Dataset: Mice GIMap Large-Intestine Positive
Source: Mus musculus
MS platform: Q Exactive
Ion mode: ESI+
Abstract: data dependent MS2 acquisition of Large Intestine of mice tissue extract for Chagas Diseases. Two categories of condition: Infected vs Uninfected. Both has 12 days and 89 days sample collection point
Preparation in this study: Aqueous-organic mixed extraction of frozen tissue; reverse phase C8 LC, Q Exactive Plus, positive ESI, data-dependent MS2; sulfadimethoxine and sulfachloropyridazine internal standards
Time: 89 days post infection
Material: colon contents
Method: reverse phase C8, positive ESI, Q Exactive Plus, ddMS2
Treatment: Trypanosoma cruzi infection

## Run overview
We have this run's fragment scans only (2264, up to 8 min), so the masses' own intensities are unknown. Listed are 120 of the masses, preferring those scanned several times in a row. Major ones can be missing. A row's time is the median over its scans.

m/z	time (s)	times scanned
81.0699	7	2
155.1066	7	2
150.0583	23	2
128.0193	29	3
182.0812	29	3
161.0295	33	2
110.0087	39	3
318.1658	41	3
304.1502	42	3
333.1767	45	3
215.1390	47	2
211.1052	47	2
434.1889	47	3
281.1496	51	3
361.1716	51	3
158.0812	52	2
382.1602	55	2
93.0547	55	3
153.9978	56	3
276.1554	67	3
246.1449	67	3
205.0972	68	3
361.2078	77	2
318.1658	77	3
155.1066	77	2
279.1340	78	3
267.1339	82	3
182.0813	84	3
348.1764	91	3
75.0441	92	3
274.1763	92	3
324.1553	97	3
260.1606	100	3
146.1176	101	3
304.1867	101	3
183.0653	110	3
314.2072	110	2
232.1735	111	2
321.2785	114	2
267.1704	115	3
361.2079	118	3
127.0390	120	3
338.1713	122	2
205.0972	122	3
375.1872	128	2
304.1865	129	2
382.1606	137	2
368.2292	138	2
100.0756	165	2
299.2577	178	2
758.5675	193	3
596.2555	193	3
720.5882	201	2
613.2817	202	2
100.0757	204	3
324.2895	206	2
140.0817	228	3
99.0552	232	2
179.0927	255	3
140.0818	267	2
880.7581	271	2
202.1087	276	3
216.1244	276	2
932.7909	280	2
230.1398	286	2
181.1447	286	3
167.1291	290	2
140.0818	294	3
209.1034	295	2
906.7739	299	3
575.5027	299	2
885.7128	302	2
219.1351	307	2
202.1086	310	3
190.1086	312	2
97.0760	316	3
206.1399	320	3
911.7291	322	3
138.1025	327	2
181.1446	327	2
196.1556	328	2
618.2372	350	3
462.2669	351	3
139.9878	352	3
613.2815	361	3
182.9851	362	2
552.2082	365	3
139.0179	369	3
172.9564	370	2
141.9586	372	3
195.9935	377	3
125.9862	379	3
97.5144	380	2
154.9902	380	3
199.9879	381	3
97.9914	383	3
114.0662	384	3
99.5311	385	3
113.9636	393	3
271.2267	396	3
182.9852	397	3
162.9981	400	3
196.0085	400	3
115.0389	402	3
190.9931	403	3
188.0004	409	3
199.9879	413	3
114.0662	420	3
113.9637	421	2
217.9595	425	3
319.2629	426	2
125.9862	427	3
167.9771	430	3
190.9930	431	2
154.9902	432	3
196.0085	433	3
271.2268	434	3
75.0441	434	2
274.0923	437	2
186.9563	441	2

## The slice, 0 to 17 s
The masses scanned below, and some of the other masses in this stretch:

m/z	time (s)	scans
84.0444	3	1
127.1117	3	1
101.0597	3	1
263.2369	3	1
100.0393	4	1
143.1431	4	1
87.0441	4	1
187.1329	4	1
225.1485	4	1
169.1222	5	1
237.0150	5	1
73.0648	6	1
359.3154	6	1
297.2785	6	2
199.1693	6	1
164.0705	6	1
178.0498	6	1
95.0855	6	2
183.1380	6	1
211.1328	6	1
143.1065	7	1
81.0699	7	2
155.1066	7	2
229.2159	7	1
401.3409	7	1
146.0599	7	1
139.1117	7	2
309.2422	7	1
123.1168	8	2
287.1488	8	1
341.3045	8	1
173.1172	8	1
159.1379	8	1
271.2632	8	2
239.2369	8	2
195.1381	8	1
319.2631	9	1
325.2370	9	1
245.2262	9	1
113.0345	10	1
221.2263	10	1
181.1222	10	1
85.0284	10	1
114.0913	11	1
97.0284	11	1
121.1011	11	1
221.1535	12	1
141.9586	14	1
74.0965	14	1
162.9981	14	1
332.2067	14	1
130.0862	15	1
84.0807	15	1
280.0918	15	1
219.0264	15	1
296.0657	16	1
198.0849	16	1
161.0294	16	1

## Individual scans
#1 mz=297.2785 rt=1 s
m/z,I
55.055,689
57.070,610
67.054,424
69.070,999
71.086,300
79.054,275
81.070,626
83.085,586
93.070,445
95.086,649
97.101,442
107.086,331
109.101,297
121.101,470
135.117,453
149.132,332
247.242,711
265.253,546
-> A weak lead: FA 18:1 methyl ester, C19H36O2, [M+H]+. Confidence 0.65.
Annotated peaks: 55.055: C4H7+; 57.070: C4H9+; 67.054: C5H7+; 69.070: C5H9+; 71.086: C5H11+; 79.054: C6H7+; 81.070: C6H9+; 83.085: C6H11+; 93.070: C7H9+; 95.086: C7H11+; 97.101: C7H13+; 107.086: C8H11+; 109.101: C8H13+; 121.101: C9H13+; 135.117: C10H15+; 149.132: C11H17+; 247.242: C18H31+; 265.253: C18H33O+ (loss of CH4O)

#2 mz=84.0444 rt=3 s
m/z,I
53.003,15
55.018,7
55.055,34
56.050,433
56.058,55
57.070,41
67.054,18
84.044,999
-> Ion C4H6NO+, likely [M+H]+ of C4H5NO; structure open. Confidence 0.86.
Annotated peaks: 56.050: C3H6N+ (loss of CO); 84.044: C4H6NO+ (precursor)

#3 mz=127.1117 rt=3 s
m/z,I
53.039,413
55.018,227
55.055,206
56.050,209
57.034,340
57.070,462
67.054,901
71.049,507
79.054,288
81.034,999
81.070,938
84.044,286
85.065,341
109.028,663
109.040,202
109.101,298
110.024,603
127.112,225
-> Ion C8H15O+, likely [M+H]+ of C8H14O; structure open. Confidence 0.92.
Annotated peaks: 53.039: C4H5+ (loss of C4H10O); 55.018: C3H3O+ (loss of C5H12); 55.055: C4H7+ (loss of C4H8O); 57.034: C3H5O+ (loss of C5H10); 57.070: C4H9+ (loss of C4H6O); 67.054: C5H7+ (loss of C3H8O); 71.049: C4H7O+ (loss of C4H8); 79.054: C6H7+; 81.070: C6H9+ (loss of C2H6O); 85.065: C5H9O+ (loss of C3H6); 109.101: C8H13+ (loss of H2O); 127.112: C8H15O+ (precursor)
Possible structures for C8H14O [M+H]+ (probability): Oct-1-en-3-one, C=CC(=O)CCCCC: 0.27; 3-ethenylhex-1-en-3-ol, C=CC(O)(C=C)CCC: 0.05; octa-1,5-dien-4-ol, C=CCC(O)C=CCC: 0.04; 4-methylhepta-1,6-dien-4-ol, C=CCC(C)(O)CC=C: 0.04; none of these: 0.60

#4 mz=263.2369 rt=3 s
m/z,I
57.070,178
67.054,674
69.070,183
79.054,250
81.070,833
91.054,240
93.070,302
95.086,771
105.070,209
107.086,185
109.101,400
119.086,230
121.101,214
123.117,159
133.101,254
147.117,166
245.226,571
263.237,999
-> Composition C18H31O+; not identified further. Confidence 1.00. Class: Fatty Acyls.
Annotated peaks: 57.070: C4H9+; 67.054: C5H7+; 69.070: C5H9+; 79.054: C6H7+; 81.070: C6H9+; 91.054: C7H7+; 93.070: C7H9+; 95.086: C7H11+; 105.070: C8H9+; 107.086: C8H11+; 109.101: C8H13+; 119.086: C9H11+; 121.101: C9H13+; 123.117: C9H15+; 133.101: C10H13+; 147.117: C11H15+; 245.226: C18H29+ (loss of H2O); 263.237: C18H31O+ (precursor)

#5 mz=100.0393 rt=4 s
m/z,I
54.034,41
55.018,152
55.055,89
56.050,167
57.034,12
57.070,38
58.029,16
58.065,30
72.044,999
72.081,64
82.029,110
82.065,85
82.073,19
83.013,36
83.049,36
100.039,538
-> [M+H]+ of C4H5NO2; best candidate, uncertain: Succinimide, O=C1CCC(=O)N1. Confidence 0.56.
Annotated peaks: 54.034: C3H4N+ (loss of CH2O2); 55.018: C3H3O+ (loss of CH3NO); 56.050: C3H6N+ (loss of CO2); 72.044: C3H6NO+ (loss of CO); 82.029: C4H4NO+ (loss of H2O); 100.039: C4H6NO2+ (precursor)
Possible structures for C4H5NO2 [M+H]+ (probability): Succinimide, O=C1CCC(=O)N1: 0.56; 5-iminooxolan-2-one, N=C1CCC(=O)O1: 0.12; none of these: 0.32

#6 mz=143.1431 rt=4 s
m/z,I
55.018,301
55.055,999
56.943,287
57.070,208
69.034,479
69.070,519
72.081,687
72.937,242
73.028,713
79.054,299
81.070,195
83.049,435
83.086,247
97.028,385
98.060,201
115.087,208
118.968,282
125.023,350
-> Fragments with one fitting formula: 83.086 C6H11+, 72.081 C4H10N+, 69.070 C5H9+, 57.070 C4H9+, 55.055 C4H7+. No formula scored well. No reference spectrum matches.

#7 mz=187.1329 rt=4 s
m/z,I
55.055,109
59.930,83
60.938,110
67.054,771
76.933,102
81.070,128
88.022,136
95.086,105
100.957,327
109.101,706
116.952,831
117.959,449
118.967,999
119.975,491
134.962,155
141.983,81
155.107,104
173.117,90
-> Ion C10H19O3+, likely [M+H]+ of C10H18O3; structure open. Much of the strong signal is not assigned to this ion.

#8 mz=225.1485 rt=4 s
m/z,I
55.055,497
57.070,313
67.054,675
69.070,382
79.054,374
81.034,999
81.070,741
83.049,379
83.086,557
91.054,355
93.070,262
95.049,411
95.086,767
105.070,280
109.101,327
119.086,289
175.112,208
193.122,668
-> Neutral losses: CH4O to 193.122. Fragments with one fitting formula: 119.086 C9H11+, 109.101 C8H13+, 105.070 C8H9+, 95.086 C7H11+, 95.049 C6H7O+, 93.070 C7H9+, 91.054 C7H7+, 83.086 C6H11+, 83.049 C5H7O+, 81.070 C6H9+, 81.034 C5H5O+, 79.054 C6H7+, 69.070 C5H9+, 67.054 C5H7+, 57.070 C4H9+, 55.055 C4H7+. No formula scored well. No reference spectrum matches.

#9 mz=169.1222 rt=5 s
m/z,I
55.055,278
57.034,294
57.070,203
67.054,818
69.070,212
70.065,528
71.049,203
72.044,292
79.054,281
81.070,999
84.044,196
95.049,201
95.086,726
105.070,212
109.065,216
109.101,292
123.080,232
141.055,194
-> Neutral losses: C2H6O to 123.080, C2H4O2 to 109.101. Fragments with one fitting formula: 123.080 C8H11O+, 109.101 C8H13+, 109.065 C7H9O+, 95.086 C7H11+, 95.049 C6H7O+, 81.070 C6H9+, 79.054 C6H7+, 71.049 C4H7O+, 69.070 C5H9+, 67.054 C5H7+, 57.070 C4H9+, 57.034 C3H5O+, 55.055 C4H7+. No formula scored well. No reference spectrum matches.

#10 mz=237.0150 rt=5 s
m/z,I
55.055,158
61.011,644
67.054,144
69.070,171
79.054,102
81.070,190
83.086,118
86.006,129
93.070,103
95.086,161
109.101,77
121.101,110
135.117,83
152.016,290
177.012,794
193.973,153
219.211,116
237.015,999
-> [M+H]+ of C10H8N2OS2; best candidate, uncertain: 2-(4,5-dihydro-1,3-thiazol-2-yl)-1,3-benzothiazol-6-ol, Oc1ccc2nc(C3=NCCS3)sc2c1. Confidence 0.51. Class: Benzothiazoles.
Annotated peaks: 61.011: C2H5S+; 79.054: C6H7+; 86.006: C3H4NS+; 152.016: C7H6NOS+ (loss of C3H3NS); 177.012: C8H5N2OS+ (loss of C2H4S); 237.015: C10H9N2OS2+ (precursor)
Possible structures for C10H8N2OS2 [M+H]+ (probability): 2-(4,5-dihydro-1,3-thiazol-2-yl)-1,3-benzothiazol-6-ol, Oc1ccc2nc(C3=NCCS3)sc2c1: 0.51; 2-(4,5-dihydro-1,3-thiazol-2-yl)-1,2-benzothiazol-3-one, O=c1c2ccccc2sn1C1=NCCS1: 0.04; 2-(4,5-dihydro-1,3-thiazol-2-yl)-1,3-benzothiazol-4-ol, Oc1cccc2sc(C3=NCCS3)nc12: 0.04; none of these: 0.41

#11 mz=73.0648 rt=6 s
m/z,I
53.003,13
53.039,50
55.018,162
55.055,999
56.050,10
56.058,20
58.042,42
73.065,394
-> Ion C4H9O+, likely [M+H]+ of C4H8O; structure open. Confidence 0.92.
Annotated peaks: 55.055: C4H7+ (loss of H2O); 73.065: C4H9O+ (precursor)
Possible structures for C4H8O [M+H]+ (probability): Tetrahydrofuran, C1CCOC1: 0.34; Butanone, CCC(C)=O: 0.08; 2-methylpropanal, CC(C)C=O: 0.06; Cyclobutanol, OC1CCC1: 0.03; none of these: 0.49

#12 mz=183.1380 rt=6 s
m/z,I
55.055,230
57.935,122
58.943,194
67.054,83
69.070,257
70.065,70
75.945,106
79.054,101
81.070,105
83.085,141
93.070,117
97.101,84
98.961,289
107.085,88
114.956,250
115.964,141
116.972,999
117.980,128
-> Composition C11H19O2+; not identified further. This scan alone may not settle the call. Much of the strong signal is not assigned to this ion.

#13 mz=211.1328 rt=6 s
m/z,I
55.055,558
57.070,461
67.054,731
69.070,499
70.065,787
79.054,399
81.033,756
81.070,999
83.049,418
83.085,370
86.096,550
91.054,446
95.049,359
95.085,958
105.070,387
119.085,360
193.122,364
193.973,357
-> Neutral losses: H2O to 193.122. Fragments with one fitting formula: 119.085 C9H11+, 105.070 C8H9+, 95.085 C7H11+, 95.049 C6H7O+, 91.054 C7H7+, 86.096 C5H12N+, 83.085 C6H11+, 83.049 C5H7O+, 81.070 C6H9+, 81.033 C5H5O+, 79.054 C6H7+, 69.070 C5H9+, 67.054 C5H7+, 57.070 C4H9+, 55.055 C4H7+. No formula scored well. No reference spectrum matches.

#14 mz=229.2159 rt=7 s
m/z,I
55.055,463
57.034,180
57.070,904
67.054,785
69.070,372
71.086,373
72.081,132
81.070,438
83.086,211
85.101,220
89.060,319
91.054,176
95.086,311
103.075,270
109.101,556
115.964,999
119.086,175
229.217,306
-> Fragments with one fitting formula: 103.075 C5H11O2+, 89.060 C4H9O2+, 85.101 C6H13+, 83.086 C6H11+, 71.086 C5H11+, 69.070 C5H9+, 57.070 C4H9+, 57.034 C3H5O+, 55.055 C4H7+. No formula scored well. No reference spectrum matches.

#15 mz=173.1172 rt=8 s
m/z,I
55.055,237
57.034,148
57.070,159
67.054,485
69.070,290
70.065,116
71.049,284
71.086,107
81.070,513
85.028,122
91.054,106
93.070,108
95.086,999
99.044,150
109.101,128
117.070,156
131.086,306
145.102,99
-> Neutral losses: CH2O2 + H2O to 109.101. Fragments with one fitting formula: 109.101 C8H13+, 99.044 C5H7O2+, 95.086 C7H11+, 85.028 C4H5O2+, 81.070 C6H9+, 71.086 C5H11+, 71.049 C4H7O+, 69.070 C5H9+, 67.054 C5H7+, 57.070 C4H9+, 57.034 C3H5O+, 55.055 C4H7+. No formula scored well. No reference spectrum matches.

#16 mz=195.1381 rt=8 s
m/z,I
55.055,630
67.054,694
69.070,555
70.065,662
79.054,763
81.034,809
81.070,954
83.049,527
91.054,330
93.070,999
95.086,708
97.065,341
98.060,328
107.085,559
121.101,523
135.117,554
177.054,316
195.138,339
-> Neutral losses: C2H4O2 to 135.117. Fragments with one fitting formula: 135.117 C10H15+, 121.101 C9H13+, 107.085 C8H11+, 97.065 C6H9O+, 95.086 C7H11+, 93.070 C7H9+, 91.054 C7H7+, 83.049 C5H7O+, 81.070 C6H9+, 81.034 C5H5O+, 79.054 C6H7+, 69.070 C5H9+, 67.054 C5H7+, 55.055 C4H7+. No formula scored well. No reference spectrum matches.

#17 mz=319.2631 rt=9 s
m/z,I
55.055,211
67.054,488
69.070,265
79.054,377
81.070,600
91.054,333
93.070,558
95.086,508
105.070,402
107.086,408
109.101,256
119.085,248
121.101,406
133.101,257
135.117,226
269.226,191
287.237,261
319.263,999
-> A weak lead: FA 20:3;O methyl ester, C21H36O3, [M+H-H2O]+. Confidence 0.74.
Annotated peaks: 55.055: C4H7+; 67.054: C5H7+; 69.070: C5H9+; 79.054: C6H7+; 81.070: C6H9+; 91.054: C7H7+; 93.070: C7H9+; 95.086: C7H11+; 105.070: C8H9+; 107.086: C8H11+; 109.101: C8H13+; 119.085: C9H11+; 121.101: C9H13+; 133.101: C10H13+; 135.117: C10H15+; 269.226: C20H29+; 287.237: C20H31O+ (loss of CH4O); 319.263: C21H35O2+ (precursor)

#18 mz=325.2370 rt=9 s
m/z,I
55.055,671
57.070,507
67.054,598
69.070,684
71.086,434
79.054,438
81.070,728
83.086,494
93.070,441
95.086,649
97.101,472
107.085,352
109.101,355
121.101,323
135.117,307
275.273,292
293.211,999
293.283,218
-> A weak lead: FA 18:3;O2 methyl ester, C19H32O4, [M+H]+. Confidence 0.62.
Annotated peaks: 55.055: C4H7+; 57.070: C4H9+; 67.054: C5H7+; 69.070: C5H9+; 71.086: C5H11+; 79.054: C6H7+; 81.070: C6H9+; 83.086: C6H11+; 93.070: C7H9+; 95.086: C7H11+; 97.101: C7H13+; 107.085: C8H11+; 109.101: C8H13+; 121.101: C9H13+; 135.117: C10H15+; 293.211: C18H29O3+ (loss of CH4O)

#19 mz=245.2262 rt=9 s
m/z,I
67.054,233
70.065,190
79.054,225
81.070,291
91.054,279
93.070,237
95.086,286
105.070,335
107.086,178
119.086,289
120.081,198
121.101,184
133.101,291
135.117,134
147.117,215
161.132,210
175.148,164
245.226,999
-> Fragments with one fitting formula: 161.132 C12H17+, 147.117 C11H15+, 135.117 C10H15+, 133.101 C10H13+, 121.101 C9H13+, 119.086 C9H11+, 107.086 C8H11+, 105.070 C8H9+, 95.086 C7H11+, 93.070 C7H9+, 91.054 C7H7+, 81.070 C6H9+, 79.054 C6H7+, 67.054 C5H7+. No formula scored well. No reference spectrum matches.

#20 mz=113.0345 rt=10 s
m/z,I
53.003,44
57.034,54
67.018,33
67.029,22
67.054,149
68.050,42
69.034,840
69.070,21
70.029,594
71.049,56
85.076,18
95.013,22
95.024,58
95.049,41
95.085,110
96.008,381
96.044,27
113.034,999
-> [M+H]+ of C4H4N2O2; best candidate, uncertain: Uracil, O=c1cc[nH]c(=O)[nH]1.

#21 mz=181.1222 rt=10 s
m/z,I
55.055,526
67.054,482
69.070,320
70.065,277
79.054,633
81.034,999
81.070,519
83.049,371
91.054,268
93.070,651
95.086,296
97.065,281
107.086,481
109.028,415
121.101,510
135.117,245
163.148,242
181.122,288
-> Neutral losses: CH2O2 to 135.117, C2H4O2 to 121.101. Fragments with one fitting formula: 135.117 C10H15+, 121.101 C9H13+, 109.028 C6H5O2+, 107.086 C8H11+, 97.065 C6H9O+, 95.086 C7H11+, 93.070 C7H9+, 91.054 C7H7+, 83.049 C5H7O+, 81.070 C6H9+, 81.034 C5H5O+, 79.054 C6H7+, 69.070 C5H9+, 67.054 C5H7+, 55.055 C4H7+. No formula scored well. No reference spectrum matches.

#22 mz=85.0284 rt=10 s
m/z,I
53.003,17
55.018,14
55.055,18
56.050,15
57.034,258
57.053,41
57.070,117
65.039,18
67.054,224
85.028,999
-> Ion C4H5O2+, likely [M+H]+ of C4H4O2; structure open.

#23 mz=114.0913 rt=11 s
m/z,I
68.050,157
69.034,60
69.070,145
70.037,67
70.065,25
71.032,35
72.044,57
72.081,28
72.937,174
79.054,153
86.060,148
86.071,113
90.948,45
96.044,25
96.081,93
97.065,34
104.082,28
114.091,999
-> [M+H]+ of C6H11NO; best candidate, uncertain: Caprolactam, OC1=NCCCCC1. Confidence 0.68.
Annotated peaks: 68.050: C4H6N+ (loss of C2H6O); 69.034: C4H5O+ (loss of C2H7N); 69.070: C5H9+ (loss of CH3NO); 70.065: C4H8N+ (loss of C2H4O); 72.044: C3H6NO+ (loss of C3H6); 72.081: C4H10N+ (loss of C2H2O); 79.054: C6H7+ (loss of H2O + NH3); 86.060: C4H8NO+ (loss of C2H4); 96.081: C6H10N+ (loss of H2O); 97.065: C6H9O+ (loss of NH3); 114.091: C6H12NO+ (precursor)
Possible structures (probability): Caprolactam, OC1=NCCCCC1 as [M+H]+: 0.68; Aminocaproic acid, NCCCCCC(=O)O as [M+H-H2O]+: 0.04; none of these: 0.28

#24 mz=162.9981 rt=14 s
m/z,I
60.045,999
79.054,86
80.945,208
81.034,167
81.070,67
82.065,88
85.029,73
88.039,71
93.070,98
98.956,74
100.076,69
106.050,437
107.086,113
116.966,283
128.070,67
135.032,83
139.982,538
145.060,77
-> Likely inorganic or metal-containing ion. This scan alone may not settle the call. Confidence 0.78.

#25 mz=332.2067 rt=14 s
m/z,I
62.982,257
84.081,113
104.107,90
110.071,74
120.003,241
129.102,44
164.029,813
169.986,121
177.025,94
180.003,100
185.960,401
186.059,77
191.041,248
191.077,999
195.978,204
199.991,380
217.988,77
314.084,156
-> Fragments with one fitting formula: 110.071 C5H8N3+, 104.107 C5H14NO+, 84.081 C5H10N+. No formula scored well. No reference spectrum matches.

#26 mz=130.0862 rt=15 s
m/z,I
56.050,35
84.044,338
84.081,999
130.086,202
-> [M+H]+ of C6H11NO2; best candidate, uncertain: Pipecolic acid, O=C(O)C1CCCCN1. Confidence 0.70. Class: Carboxylic acids and derivatives.
Annotated peaks: 84.044: C4H6NO+ (loss of C2H6O); 84.081: C5H10N+ (loss of CH2O2); 130.086: C6H12NO2+ (precursor)
Possible structures for C6H11NO2 [M+H]+ (probability): Pipecolic acid, O=C(O)C1CCCCN1: 0.70; none of these: 0.30

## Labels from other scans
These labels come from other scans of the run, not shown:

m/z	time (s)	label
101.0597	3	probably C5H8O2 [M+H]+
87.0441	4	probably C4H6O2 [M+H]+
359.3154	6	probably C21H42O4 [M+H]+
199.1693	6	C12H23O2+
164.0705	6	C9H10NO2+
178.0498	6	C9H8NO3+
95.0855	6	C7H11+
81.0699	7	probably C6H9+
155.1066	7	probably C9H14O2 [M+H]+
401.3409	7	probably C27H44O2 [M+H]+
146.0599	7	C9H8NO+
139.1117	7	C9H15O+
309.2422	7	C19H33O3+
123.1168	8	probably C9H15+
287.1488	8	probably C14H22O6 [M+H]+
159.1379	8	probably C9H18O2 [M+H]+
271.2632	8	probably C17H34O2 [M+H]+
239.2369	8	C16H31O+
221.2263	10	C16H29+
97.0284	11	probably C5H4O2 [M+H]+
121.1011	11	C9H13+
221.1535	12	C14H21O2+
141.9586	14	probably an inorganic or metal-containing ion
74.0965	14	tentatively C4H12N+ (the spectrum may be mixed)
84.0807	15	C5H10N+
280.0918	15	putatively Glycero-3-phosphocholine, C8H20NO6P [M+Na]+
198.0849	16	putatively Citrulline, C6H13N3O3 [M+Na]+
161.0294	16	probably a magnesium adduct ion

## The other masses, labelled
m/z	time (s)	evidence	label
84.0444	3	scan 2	probably C4H5NO [M+H]+
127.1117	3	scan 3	probably C8H14O [M+H]+
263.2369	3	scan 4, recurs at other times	C18H31O+ (perhaps background, or a peak's tail)
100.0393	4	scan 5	tentatively Succinimide, C4H5NO2 [M+H]+
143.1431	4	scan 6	unknown
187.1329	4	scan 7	probably C10H18O3 [M+H]+ (the spectrum may be mixed)
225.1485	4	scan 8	unknown
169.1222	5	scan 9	unknown
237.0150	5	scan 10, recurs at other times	tentatively 2-(4,5-dihydro-1,3-thiazol-2-yl)-1,3-benzothiazol-6-ol, C10H8N2OS2 [M+H]+ (perhaps background, or a peak's tail)
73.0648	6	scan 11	probably C4H8O [M+H]+
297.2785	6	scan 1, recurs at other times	tentatively FA 18:1 methyl ester, C19H36O2 [M+H]+ (perhaps background, or a peak's tail)
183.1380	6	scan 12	probably C11H19O2+ (the spectrum may be mixed)
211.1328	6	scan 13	unknown
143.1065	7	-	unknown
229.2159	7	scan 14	unknown
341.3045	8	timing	probably [M+H-H2O]+ of the molecule that gives 359.3154 (C21H42O4)
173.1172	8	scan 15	unknown
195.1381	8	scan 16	unknown
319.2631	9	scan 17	tentatively FA 20:3;O methyl ester, C21H36O3 [M+H-H2O]+
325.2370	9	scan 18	tentatively FA 18:3;O2 methyl ester, C19H32O4 [M+H]+
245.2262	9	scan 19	unknown
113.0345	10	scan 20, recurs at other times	tentatively Uracil, C4H4N2O2 [M+H]+ (perhaps background, or a peak's tail)
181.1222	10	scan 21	unknown
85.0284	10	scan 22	probably C4H4O2 [M+H]+
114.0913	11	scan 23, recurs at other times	tentatively Caprolactam, C6H11NO [M+H]+, usually a lab contaminant (perhaps background, or a peak's tail)
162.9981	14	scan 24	probably an inorganic or metal-containing ion
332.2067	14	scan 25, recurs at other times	unknown (perhaps background, or a peak's tail)
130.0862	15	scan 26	tentatively Pipecolic acid, C6H11NO2 [M+H]+
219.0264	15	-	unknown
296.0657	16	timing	probably [M+K]+ of the molecule that gives 280.0918 (putatively Glycero-3-phosphocholine)

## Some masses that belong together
- At 6 s, 2 masses probably come from one molecule, C21H42O4: 359.3154 [M+H]+ and 341.3045 [M+H-H2O]+.
- At 15 s, 2 masses probably come from one molecule, putatively Glycero-3-phosphocholine (C8H20NO6P): 280.0918 [M+Na]+ and 296.0657 [M+K]+.